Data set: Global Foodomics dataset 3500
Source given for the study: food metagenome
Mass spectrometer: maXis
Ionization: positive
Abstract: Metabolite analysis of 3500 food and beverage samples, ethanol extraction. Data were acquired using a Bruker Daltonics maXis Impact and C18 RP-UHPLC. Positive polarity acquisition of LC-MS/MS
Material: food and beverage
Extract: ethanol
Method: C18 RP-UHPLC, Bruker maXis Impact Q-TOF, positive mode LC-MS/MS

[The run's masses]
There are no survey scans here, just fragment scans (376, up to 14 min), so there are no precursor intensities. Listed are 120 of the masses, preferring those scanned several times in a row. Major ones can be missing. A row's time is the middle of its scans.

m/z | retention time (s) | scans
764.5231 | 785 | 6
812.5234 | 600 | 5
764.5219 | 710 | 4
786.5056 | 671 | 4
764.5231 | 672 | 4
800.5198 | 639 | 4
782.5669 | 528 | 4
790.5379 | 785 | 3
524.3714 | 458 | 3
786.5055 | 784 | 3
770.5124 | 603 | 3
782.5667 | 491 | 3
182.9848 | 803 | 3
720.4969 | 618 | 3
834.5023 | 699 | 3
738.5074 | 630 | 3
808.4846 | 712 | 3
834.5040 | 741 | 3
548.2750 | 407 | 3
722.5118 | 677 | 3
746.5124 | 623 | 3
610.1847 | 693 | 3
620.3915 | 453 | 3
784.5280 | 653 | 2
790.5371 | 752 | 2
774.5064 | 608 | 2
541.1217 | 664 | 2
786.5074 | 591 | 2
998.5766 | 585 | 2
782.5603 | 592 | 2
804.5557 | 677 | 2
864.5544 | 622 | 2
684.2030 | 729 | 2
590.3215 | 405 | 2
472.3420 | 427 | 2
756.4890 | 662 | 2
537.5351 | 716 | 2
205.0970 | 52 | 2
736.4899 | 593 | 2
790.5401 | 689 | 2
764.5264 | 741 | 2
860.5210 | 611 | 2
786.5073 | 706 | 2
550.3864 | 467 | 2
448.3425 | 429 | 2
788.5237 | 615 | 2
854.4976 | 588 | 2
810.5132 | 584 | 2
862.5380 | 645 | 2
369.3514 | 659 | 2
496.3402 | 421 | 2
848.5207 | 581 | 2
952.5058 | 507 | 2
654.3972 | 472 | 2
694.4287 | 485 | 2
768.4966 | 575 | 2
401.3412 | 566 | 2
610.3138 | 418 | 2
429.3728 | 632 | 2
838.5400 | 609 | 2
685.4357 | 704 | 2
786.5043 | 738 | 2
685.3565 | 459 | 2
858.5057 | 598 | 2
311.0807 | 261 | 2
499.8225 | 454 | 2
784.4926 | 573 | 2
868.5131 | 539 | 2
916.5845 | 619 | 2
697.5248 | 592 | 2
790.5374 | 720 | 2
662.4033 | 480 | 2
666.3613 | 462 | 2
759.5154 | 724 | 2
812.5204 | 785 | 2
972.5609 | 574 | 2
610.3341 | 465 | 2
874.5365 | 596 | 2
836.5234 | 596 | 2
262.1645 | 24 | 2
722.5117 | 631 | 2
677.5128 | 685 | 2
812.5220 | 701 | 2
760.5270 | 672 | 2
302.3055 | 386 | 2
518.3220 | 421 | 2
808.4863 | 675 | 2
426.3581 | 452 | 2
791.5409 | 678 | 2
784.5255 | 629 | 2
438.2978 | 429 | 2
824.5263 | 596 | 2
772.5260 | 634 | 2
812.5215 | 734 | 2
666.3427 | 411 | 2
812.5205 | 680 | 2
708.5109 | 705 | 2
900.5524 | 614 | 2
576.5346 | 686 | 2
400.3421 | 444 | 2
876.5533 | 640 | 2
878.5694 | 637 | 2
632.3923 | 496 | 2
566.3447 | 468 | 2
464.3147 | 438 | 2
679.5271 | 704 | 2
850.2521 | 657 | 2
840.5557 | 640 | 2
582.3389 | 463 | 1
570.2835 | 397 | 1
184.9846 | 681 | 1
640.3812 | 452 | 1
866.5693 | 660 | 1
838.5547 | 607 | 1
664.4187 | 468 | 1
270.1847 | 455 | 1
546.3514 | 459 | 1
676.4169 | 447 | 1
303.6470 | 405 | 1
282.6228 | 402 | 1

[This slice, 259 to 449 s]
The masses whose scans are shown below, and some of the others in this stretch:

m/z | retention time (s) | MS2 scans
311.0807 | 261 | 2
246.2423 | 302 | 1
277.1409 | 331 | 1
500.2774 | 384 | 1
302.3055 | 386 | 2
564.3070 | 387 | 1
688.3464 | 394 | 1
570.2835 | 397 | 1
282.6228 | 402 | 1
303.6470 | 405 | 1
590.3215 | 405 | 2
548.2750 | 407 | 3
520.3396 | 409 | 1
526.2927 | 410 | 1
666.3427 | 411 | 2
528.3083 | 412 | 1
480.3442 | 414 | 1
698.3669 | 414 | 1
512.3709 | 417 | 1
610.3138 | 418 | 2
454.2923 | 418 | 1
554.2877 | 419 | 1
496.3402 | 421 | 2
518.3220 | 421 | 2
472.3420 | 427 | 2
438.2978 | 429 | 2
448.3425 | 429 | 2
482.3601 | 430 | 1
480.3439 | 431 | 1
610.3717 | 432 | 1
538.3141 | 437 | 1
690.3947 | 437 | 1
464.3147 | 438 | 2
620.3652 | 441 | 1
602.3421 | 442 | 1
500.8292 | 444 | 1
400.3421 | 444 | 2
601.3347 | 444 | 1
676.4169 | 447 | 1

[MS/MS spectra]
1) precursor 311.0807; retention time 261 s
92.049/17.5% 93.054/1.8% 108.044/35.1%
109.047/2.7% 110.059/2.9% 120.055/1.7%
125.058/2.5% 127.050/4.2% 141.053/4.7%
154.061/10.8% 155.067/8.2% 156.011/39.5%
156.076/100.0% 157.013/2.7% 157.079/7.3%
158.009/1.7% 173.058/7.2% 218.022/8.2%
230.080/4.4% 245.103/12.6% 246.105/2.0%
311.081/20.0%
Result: [M+H]+ of C12H14N4O4S, probably Sulfadimethoxine, COc1cc(NS(=O)(=O)c2ccc(N)cc2)nc(OC)n1. Likely class: Benzene and substituted derivatives.
Structure candidates for C12H14N4O4S [M+H]+, most likely first: Sulfadimethoxine, COc1cc(NS(=O)(=O)c2ccc(N)cc2)nc(OC)n1: 79%; sulphamoprine, COc1cc(OC)nc(NS(=O)(=O)c2ccc(N)cc2)n1: 9%; Sulfadoxine, COc1ncnc(NS(=O)(=O)c2ccc(N)cc2)c1OC: 5%; something else: 7%
Annotated peaks: 92.049 = C6H6N+ from *c1ccc(N)cc1; 108.044 = C6H6NO+; 127.050 = C5H7N2O2+; 154.061 = C6H8N3O2+ from *Nc1cc(OC)nc(OC)n1; 156.011 = C6H6NO2S+ from *S(=O)(=O)c1ccc(N)cc1; 156.076 = C6H10N3O2+ from *Nc1cc(OC)nc(OC)n1; 218.022 = C6H8N3O4S+ from *S(=O)(=O)Nc1cc(OC)nc(OC)n1; 245.103 = C12H13N4O2+; 311.081 = C12H15N4O4S+ precursor

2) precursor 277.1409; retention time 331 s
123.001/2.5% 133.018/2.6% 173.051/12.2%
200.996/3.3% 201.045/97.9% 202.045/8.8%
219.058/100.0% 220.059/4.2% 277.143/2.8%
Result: Composition C14H22NaO4+; not identified further. This ion alone may not settle the call. Much of the strong signal is not assigned to this ion.

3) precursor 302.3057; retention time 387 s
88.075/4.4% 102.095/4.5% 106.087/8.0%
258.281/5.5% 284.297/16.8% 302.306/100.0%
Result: Composition C18H40NO2+; not identified further. This scan alone may not settle the call.

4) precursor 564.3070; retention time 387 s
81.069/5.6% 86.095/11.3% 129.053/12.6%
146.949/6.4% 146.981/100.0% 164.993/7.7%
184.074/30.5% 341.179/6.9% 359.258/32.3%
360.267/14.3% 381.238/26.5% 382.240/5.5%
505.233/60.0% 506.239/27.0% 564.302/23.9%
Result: Probably LPC 20:5, C28H48NO7P, as [M+Na]+.
Annotated peaks: 81.069 = C6H9+; 86.095 = C5H12N+; 129.053 = C6H9O3+; 146.981 = C2H5NaO4P+; 164.993 = C2H7NaO5P+; 359.258 = C23H35O3+; 505.233 = C25H39NaO7P+; 564.302 = C28H48NNaO7P+ precursor

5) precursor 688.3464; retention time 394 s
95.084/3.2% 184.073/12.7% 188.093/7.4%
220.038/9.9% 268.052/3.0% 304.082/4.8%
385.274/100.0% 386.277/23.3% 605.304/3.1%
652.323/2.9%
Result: Ion C33H55NO12P+, likely [M+H]+ of C33H54NO12P; structure open. This scan alone may not settle the call.
Structure candidates for C33H54NO12P [M+H]+, most likely first: CCC=CCC=CCC=CCC=CCC=CCC=CCCC(=O)OC(CO)COP(=O)(O)OCCNCC1(O)OCC(O)C(O)C1O: 27%; CCC=CCC=CCC=CCC=CCC=CCC=CCCC(=O)OCC(O)COP(=O)(O)OCCNCC1(O)OCC(O)C(O)C1O: 24%; something else: 49%
Annotated peaks: 385.274 = C25H37O3+

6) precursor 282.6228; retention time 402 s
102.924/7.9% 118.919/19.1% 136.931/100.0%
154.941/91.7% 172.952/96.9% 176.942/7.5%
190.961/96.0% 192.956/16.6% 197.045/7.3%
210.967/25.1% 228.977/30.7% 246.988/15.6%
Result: Likely inorganic or metal-containing ion.

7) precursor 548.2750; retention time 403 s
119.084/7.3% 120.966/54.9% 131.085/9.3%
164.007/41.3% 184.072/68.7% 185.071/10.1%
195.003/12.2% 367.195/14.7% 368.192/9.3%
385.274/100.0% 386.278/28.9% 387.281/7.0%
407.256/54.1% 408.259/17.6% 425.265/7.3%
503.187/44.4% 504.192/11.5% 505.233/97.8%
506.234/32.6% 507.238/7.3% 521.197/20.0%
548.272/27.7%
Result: Composition C27H44NNaO7P+; not identified further. Likely class: Glycerophospholipids.
Annotated peaks: 131.085 = C10H11+; 164.007 = C2H8NNaO4P+; 195.003 = C3H9NaO6P+; 385.274 = C25H37O3+; 505.233 = C25H39NaO7P+; 548.272 = C27H44NNaO7P+ precursor

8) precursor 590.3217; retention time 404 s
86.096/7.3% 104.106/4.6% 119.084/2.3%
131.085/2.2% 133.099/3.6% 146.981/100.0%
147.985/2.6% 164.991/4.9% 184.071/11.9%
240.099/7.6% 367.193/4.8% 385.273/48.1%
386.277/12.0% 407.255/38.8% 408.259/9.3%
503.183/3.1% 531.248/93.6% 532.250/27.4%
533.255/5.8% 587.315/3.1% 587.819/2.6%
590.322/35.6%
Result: Tentatively the lipid LPC 22:6 (C30H50NO7P, [M+Na]+).
Annotated peaks: 86.096 = C5H12N+; 146.981 = C2H5NaO4P+; 164.991 = C2H7NaO5P+; 385.273 = C25H37O3+; 531.248 = C27H41NaO7P+

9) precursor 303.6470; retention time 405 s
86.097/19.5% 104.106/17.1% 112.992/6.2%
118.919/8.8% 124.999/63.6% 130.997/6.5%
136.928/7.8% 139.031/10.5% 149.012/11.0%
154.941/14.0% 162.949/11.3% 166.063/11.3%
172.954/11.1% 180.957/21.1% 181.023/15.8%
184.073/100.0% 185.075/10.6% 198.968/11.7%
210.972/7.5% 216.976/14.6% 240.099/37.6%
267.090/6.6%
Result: Low-mass fragments fit 86.097 C5H12N+. No formula scored well. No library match.

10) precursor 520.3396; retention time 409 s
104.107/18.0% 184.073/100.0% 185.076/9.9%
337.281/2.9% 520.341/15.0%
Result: Ion C26H51NO7P+, likely [M+H]+ of C26H50NO7P; structure open. Likely class: Glycerophospholipids.
Annotated peaks: 104.107 = C5H14NO+; 520.341 = C26H51NO7P+ precursor

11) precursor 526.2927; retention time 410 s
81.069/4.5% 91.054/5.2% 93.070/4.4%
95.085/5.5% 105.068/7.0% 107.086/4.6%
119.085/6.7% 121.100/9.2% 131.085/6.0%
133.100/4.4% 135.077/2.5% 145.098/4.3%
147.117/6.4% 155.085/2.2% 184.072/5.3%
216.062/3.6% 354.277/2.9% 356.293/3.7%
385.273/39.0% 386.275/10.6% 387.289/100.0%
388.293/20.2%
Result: Composition C27H45NO7P+; not identified further. Likely class: Glycerophospholipids.
Annotated peaks: 81.069 = C6H9+; 91.054 = C7H7+; 93.070 = C7H9+; 95.085 = C7H11+; 107.086 = C8H11+; 119.085 = C9H11+; 121.100 = C9H13+; 131.085 = C10H11+; 133.100 = C10H13+; 147.117 = C11H15+; 385.273 = C25H37O3+; 387.289 = C25H39O3+

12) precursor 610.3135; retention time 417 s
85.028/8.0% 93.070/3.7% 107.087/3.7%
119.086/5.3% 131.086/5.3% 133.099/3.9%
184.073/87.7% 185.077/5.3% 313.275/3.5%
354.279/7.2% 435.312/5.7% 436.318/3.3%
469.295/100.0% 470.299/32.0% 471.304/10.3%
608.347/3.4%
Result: Composition C31H49NO9P+; not identified further.
Annotated peaks: 85.028 = C4H5O2+; 119.086 = C9H11+; 131.086 = C10H11+; 354.279 = C24H36NO+; 469.295 = C29H41O5+

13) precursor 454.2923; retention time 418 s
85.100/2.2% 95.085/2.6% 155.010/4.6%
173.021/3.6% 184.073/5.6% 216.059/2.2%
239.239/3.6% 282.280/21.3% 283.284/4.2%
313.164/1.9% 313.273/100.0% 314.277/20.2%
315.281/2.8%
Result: Composition C21H45NO7P+; not identified further. Likely class: Glycerophospholipids.
Annotated peaks: 155.010 = C3H8O5P+; 313.273 = C19H37O3+

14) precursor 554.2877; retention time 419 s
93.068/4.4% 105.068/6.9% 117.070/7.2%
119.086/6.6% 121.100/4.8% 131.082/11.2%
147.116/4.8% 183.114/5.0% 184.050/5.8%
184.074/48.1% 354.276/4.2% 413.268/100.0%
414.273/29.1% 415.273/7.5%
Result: Ion formula probably C28H45NO8P+. This ion alone may not settle the call.
Annotated peaks: 117.070 = C9H9+; 121.100 = C9H13+; 147.116 = C11H15+; 183.114 = C7H20O3P+; 413.268 = C26H37O4+

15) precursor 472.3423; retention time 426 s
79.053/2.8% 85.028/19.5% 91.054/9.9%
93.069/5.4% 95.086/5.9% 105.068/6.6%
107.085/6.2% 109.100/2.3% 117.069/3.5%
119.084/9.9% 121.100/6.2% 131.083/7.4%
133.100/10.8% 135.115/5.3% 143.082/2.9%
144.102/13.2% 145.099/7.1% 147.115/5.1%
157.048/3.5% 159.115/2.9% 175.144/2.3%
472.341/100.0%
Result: Composition C29H46NO4+; not identified further. Likely class: Fatty Acyls. This scan alone may not settle the call.
Annotated peaks: 79.053 = C6H7+; 85.028 = C4H5O2+; 91.054 = C7H7+; 95.086 = C7H11+; 107.085 = C8H11+; 117.069 = C9H9+; 121.100 = C9H13+; 133.100 = C10H13+; 135.115 = C10H15+; 144.102 = C7H14NO2+; 157.048 = C7H9O4+; 472.341 = C29H46NO4+ precursor

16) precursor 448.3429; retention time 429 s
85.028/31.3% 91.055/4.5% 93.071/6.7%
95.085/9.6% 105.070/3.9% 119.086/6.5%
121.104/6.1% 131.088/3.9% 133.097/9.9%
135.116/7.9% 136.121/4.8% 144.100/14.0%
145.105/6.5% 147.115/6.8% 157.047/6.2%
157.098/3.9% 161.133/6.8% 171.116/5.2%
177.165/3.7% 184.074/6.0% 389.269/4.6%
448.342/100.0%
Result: CAR 20:4, C27H45NO4, [M+H]+; acylcarnitine by its class-specific fragments. Double-bond position and branching are not determined.
Annotated peaks: 85.028 = C4H5O2+; 91.055 = C7H7+; 95.085 = C7H11+; 105.070 = C8H9+; 119.086 = C9H11+; 135.116 = C10H15+; 171.116 = C13H15+; 389.269 = C24H37O4+; 448.342 = C27H46NO4+ precursor

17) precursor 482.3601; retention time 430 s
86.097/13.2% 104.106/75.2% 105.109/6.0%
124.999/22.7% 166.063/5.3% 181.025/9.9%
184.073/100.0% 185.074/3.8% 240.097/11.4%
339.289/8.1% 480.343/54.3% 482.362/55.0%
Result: Probably LPC O-16:0, C24H52NO6P, as [M+H]+.
Annotated peaks: 86.097 = C5H12N+; 104.106 = C5H14NO+; 124.999 = C2H6O4P+; 181.025 = C5H10O5P+; 339.289 = C21H39O3+; 482.362 = C24H53NO6P+ precursor

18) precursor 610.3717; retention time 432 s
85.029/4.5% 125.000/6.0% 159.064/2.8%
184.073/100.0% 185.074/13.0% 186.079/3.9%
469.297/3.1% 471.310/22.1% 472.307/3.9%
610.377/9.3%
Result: Tentatively the lipid PC 21:1;O2 (C29H56NO10P, [M+H]+).
Annotated peaks: 85.029 = C4H5O2+; 125.000 = C2H6O4P+; 471.310 = C25H46NO5P+•

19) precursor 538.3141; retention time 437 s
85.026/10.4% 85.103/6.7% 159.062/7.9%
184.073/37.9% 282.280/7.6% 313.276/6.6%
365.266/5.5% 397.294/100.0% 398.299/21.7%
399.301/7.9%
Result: Composition C25H49NO9P+; not identified further. Likely class: Glycerophospholipids.
Annotated peaks: 365.266 = C22H37O4+; 397.294 = C23H41O5+

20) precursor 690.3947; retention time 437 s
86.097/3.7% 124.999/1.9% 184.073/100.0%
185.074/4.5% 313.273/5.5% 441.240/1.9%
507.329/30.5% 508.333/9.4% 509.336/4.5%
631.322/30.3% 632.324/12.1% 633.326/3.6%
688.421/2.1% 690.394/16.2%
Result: Composition C32H62NNaO11P+; not identified further. Likely class: Glycerophospholipids.
Annotated peaks: 313.273 = C19H37O3+; 631.322 = C29H53NaO11P+; 690.394 = C32H62NNaO11P+ precursor

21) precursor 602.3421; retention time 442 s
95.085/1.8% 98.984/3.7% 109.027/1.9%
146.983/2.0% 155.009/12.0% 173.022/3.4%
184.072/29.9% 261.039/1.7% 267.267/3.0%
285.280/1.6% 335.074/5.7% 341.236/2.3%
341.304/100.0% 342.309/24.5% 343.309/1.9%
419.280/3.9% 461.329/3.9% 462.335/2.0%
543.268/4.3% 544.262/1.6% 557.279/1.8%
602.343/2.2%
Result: Tentatively the lipid PC 20:1;O (C28H54NO9P, [M+Na]+). This ion alone may not settle the call.
Annotated peaks: 341.304 = C21H41O3+; 543.268 = C25H45NaO9P+; 602.343 = C28H54NNaO9P+ precursor

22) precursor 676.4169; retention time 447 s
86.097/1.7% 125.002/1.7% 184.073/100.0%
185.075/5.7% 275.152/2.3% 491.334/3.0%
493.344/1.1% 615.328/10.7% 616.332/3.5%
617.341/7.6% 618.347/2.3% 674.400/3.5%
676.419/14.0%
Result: Probably PC 26:3;O2, C34H62NO10P, as [M+H]+.
Annotated peaks: 617.341 = C31H54O10P+; 676.419 = C34H63NO10P+ precursor

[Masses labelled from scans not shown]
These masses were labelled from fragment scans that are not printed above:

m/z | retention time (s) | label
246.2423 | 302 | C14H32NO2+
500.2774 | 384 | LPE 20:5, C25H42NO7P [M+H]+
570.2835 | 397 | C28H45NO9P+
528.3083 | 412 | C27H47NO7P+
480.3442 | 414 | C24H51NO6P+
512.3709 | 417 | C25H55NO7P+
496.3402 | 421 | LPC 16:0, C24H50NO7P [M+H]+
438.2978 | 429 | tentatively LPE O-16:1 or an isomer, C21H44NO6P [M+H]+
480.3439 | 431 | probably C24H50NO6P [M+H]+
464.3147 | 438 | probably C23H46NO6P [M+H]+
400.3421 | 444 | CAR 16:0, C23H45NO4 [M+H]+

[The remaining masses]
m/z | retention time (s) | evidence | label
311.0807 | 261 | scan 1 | likely Sulfadimethoxine, C12H14N4O4S [M+H]+, often an added standard
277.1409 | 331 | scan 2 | probably C14H22NaO4+ (the spectrum may be mixed)
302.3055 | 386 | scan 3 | probably C18H40NO2+
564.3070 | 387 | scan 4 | likely LPC 20:5, C28H48NO7P [M+Na]+
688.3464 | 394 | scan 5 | probably C33H54NO12P [M+H]+
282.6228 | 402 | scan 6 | probably an inorganic or metal-containing ion
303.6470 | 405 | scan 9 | unlabelled
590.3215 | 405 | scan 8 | tentatively LPC 22:6, C30H50NO7P [M+Na]+
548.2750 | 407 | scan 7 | C27H44NNaO7P+
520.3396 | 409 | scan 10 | probably C26H50NO7P [M+H]+
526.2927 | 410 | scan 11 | C27H45NO7P+
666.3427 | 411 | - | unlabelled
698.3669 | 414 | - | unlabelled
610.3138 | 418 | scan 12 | C31H49NO9P+
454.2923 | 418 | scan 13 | C21H45NO7P+
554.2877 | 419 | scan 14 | tentatively C28H45NO8P+
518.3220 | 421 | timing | probably [M+Na]+ of the molecule that gives 496.3402 (LPC 16:0)
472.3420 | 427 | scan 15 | probably C29H46NO4+
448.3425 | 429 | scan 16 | CAR 20:4, C27H45NO4 [M+H]+
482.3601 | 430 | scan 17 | likely LPC O-16:0, C24H52NO6P [M+H]+
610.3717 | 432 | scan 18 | tentatively PC 21:1;O2, C29H56NO10P [M+H]+
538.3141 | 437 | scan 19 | C25H49NO9P+
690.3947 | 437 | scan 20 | C32H62NNaO11P+
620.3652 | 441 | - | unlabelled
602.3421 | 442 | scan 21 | tentatively PC 20:1;O, C28H54NO9P [M+Na]+
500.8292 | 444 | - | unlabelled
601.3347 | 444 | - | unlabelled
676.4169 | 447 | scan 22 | likely PC 26:3;O2, C34H62NO10P [M+H]+

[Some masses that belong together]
- At 421 s, 2 masses probably come from one molecule, LPC 16:0 (C24H50NO7P): 496.3402 [M+H]+ and 518.3220 [M+Na]+.